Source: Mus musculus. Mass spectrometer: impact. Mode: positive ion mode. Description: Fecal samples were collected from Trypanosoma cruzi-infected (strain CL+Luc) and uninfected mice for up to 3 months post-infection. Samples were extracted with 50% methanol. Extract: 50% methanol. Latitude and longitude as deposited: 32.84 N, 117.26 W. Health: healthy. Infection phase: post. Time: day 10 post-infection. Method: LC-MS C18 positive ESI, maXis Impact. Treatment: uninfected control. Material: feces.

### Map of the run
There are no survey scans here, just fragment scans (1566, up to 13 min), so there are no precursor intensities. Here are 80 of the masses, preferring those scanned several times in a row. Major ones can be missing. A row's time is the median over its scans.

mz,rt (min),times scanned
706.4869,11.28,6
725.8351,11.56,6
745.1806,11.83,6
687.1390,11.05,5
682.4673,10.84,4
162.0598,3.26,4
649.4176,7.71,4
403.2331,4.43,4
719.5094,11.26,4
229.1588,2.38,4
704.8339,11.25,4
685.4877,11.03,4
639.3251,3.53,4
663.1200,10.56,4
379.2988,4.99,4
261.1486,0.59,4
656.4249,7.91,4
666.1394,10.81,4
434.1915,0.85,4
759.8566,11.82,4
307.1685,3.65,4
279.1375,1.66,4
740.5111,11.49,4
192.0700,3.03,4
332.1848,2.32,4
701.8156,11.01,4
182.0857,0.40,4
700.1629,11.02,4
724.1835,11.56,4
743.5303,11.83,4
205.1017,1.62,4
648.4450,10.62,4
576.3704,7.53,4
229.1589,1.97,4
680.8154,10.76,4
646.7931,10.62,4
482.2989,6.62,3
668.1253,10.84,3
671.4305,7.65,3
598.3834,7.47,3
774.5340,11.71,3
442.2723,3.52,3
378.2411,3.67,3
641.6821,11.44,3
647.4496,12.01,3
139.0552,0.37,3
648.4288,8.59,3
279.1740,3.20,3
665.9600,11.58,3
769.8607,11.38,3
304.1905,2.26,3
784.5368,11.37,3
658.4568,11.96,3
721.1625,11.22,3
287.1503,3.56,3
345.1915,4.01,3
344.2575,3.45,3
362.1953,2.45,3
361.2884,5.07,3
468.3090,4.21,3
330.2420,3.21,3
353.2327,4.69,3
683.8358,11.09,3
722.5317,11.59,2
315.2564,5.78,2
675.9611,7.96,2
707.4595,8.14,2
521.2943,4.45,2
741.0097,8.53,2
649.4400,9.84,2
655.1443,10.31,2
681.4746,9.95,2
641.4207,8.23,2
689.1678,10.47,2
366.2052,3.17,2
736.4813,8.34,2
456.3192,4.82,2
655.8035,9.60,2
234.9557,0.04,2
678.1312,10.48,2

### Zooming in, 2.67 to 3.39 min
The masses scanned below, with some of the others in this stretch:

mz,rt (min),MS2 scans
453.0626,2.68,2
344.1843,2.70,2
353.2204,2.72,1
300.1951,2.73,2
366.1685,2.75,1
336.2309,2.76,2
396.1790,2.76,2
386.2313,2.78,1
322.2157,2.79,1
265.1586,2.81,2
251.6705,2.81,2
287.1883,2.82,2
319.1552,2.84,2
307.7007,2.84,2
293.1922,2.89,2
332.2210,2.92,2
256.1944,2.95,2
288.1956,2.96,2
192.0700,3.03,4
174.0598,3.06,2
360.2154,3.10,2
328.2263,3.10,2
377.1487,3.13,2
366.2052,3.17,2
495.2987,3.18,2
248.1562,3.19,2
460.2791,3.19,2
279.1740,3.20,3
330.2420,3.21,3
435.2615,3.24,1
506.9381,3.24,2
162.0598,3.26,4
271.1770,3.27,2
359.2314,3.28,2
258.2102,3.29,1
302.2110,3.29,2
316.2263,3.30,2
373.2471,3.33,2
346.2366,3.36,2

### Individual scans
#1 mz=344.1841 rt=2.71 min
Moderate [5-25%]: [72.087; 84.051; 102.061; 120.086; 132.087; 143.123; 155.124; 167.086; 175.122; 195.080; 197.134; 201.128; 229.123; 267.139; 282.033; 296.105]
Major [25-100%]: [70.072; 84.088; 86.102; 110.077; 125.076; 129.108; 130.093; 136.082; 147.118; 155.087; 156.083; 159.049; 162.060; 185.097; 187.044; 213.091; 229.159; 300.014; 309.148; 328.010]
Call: Precursor loses H2O + NH3 to 309.148. Fragments with one fitting formula: 155.087 C12H11+, 147.118 C11H15+.

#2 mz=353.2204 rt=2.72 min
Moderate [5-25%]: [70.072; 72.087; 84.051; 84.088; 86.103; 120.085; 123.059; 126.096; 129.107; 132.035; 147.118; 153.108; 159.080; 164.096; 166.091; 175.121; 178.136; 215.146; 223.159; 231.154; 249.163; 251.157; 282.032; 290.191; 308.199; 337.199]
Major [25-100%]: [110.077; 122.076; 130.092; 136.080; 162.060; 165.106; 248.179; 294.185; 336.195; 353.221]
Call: Precursor loses NH3 to 336.195. Fragments with one fitting formula: 147.118 C11H15+.

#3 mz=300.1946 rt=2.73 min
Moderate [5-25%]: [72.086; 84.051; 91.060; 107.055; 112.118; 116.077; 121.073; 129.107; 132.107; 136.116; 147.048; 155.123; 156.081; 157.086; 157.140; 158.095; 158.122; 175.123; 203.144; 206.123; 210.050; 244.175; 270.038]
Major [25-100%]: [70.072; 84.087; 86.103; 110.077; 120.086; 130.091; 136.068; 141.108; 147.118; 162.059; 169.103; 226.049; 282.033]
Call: Best ion formula, uncertain: C14H26N3O4+. This scan alone may not settle the call. Some main peaks are unassigned, so the spectrum may be mixed.

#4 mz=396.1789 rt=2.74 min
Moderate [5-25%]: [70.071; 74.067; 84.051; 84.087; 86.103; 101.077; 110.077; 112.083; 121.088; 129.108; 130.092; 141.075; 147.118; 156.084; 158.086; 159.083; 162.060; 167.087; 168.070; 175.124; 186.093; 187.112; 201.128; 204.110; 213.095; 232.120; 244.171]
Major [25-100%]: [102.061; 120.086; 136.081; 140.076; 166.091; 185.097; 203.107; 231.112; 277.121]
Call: Likely formula C18H25N3O7 ([M+H]+, ion C18H26N3O7+).

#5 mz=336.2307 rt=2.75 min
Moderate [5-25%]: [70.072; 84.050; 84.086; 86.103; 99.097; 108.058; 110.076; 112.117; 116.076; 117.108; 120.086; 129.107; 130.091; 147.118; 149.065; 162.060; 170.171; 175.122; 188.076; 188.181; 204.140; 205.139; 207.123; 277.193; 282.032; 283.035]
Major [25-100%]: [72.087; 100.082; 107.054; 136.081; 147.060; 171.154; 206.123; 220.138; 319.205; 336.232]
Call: Best ion formula, uncertain: C18H30N3O3+. This scan alone may not settle the call. Some main peaks are unassigned, so the spectrum may be mixed.

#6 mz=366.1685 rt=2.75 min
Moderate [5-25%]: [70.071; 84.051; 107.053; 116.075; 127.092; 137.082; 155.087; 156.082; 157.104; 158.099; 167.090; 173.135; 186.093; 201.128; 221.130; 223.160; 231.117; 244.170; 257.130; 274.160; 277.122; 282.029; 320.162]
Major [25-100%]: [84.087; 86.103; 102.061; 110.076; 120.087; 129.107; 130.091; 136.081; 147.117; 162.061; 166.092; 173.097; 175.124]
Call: Best ion formula, uncertain: C17H24N3O6+. This scan alone may not settle the call. Some main peaks are unassigned, so the spectrum may be mixed.

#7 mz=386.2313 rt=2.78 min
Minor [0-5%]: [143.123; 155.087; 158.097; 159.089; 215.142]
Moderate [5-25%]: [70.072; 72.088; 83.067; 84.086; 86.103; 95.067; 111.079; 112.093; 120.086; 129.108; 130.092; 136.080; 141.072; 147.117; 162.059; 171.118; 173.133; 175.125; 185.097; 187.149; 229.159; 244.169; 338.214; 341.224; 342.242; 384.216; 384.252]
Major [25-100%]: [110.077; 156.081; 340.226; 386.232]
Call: Best ion formula, uncertain: C18H32N3O6+. This scan alone may not settle the call.

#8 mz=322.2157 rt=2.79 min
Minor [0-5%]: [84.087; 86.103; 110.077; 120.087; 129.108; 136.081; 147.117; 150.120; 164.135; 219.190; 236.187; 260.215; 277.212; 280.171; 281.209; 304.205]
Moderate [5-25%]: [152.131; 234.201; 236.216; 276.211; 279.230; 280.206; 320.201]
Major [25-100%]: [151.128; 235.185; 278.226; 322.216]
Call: Precursor loses C2H2O to 280.206, CO2 to 278.226, CH2O2 to 276.211.

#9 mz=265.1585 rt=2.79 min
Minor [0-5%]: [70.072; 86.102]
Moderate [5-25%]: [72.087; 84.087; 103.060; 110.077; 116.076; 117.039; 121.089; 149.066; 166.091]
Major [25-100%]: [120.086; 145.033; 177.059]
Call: Likely formula C14H20N2O3 ([M+H]+, ion C14H21N2O3+). Some main peaks are unassigned, so the spectrum may be mixed.

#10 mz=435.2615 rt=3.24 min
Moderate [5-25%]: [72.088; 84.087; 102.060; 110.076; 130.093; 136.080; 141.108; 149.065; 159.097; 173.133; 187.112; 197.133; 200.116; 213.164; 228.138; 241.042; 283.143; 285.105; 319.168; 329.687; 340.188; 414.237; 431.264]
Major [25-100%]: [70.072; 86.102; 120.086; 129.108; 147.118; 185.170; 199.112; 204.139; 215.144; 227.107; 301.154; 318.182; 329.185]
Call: Best ion formula, uncertain: C22H35N4O5+. This spectrum alone may not be enough to confirm it.

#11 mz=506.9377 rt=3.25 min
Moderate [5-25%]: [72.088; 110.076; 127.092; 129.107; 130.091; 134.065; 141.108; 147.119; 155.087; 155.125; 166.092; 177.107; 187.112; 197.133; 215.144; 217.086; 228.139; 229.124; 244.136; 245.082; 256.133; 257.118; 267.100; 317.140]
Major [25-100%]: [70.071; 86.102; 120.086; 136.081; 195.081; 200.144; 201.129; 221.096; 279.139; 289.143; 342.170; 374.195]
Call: Fragments with one fitting formula: 155.087 C12H11+, 147.119 C11H15+.

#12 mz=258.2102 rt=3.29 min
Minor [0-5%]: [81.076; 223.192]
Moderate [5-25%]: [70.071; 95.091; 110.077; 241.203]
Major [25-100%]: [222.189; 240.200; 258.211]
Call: Best ion formula, uncertain: C14H28NO3+. This scan alone may not settle the call.

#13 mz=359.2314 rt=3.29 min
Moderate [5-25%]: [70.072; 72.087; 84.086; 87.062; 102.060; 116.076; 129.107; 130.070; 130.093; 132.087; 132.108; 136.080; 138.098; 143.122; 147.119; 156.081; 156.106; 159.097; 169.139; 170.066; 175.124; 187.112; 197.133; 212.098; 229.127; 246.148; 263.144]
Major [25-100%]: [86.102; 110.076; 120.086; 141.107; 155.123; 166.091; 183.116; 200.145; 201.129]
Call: Best ion formula, uncertain: C16H31N4O5+. Some main peaks are unassigned, so the spectrum may be mixed.

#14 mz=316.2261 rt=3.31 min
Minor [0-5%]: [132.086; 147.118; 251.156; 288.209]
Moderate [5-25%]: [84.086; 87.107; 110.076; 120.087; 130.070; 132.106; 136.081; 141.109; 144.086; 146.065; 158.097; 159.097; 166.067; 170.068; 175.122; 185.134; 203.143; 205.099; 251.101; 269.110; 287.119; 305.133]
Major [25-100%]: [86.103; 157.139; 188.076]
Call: Best ion formula, uncertain: C15H30N3O4+. Some main peaks are unassigned, so the spectrum may be mixed.

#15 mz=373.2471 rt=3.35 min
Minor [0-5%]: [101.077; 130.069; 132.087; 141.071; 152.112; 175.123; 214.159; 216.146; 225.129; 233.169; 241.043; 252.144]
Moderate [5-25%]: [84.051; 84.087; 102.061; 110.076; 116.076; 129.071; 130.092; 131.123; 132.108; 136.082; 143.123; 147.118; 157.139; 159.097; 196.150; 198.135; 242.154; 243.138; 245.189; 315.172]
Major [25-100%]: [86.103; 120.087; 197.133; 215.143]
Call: Likely formula C17H32N4O5 ([M+H]+, ion C17H33N4O5+).

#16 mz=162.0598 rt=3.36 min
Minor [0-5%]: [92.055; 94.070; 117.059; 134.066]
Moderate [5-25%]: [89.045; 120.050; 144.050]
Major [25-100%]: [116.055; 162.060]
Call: Likely formula C6H11NO2S ([M+H]+, ion C6H12NO2S+). Estimated probability 0.73.
Peak assignments:
  m/z 92.055 C3H10NS+ (C3H2O2 lost)
  m/z 116.055 C5H10NS+ (CH2O2 lost)
  m/z 120.050 C4H10NOS+ (C2H2O lost)
  m/z 144.050 C6H10NOS+ (H2O lost)
  m/z 162.060 C6H12NO2S+ (precursor)

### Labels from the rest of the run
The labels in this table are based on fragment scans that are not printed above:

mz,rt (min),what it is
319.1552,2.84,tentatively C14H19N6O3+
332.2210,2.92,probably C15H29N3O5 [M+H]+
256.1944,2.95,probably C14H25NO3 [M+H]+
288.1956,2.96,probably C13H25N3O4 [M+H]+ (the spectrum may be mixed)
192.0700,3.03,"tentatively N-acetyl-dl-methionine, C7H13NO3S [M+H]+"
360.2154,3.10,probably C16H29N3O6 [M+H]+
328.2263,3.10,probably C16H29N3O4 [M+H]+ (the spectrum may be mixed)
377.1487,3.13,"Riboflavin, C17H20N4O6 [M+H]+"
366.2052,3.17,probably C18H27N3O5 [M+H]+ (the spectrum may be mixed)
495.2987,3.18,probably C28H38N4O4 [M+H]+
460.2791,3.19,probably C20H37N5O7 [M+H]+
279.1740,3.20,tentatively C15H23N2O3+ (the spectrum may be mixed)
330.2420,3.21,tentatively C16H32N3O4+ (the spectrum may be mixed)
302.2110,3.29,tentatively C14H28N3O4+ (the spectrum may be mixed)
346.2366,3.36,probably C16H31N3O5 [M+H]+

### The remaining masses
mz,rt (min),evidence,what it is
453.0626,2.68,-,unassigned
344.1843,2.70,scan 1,unassigned
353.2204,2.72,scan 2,unassigned
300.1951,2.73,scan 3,tentatively C14H26N3O4+ (the spectrum may be mixed)
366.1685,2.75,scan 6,tentatively C17H24N3O6+ (the spectrum may be mixed)
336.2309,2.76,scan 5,tentatively C18H30N3O3+ (the spectrum may be mixed)
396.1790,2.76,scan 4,probably C18H25N3O7 [M+H]+
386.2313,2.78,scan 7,tentatively C18H32N3O6+
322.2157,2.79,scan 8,unassigned
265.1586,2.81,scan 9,probably C14H20N2O3 [M+H]+ (the spectrum may be mixed)
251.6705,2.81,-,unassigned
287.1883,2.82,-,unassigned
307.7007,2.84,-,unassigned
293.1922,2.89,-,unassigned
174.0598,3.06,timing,probably [M+H-H2O]+ of the molecule that gives 192.0700 (tentatively N-acetyl-dl-methionine)
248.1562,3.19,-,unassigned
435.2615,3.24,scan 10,tentatively C22H35N4O5+
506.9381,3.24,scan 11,unassigned
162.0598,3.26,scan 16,probably C6H11NO2S [M+H]+
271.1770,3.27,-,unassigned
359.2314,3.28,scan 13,tentatively C16H31N4O5+ (the spectrum may be mixed)
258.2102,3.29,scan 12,tentatively C14H28NO3+
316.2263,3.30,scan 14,tentatively C15H30N3O4+ (the spectrum may be mixed)
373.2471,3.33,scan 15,probably C17H32N4O5 [M+H]+

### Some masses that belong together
- At 3.03 min, 2 masses probably come from one molecule, tentatively N-acetyl-dl-methionine (C7H13NO3S): 192.0700 [M+H]+ and 174.0598 [M+H-H2O]+.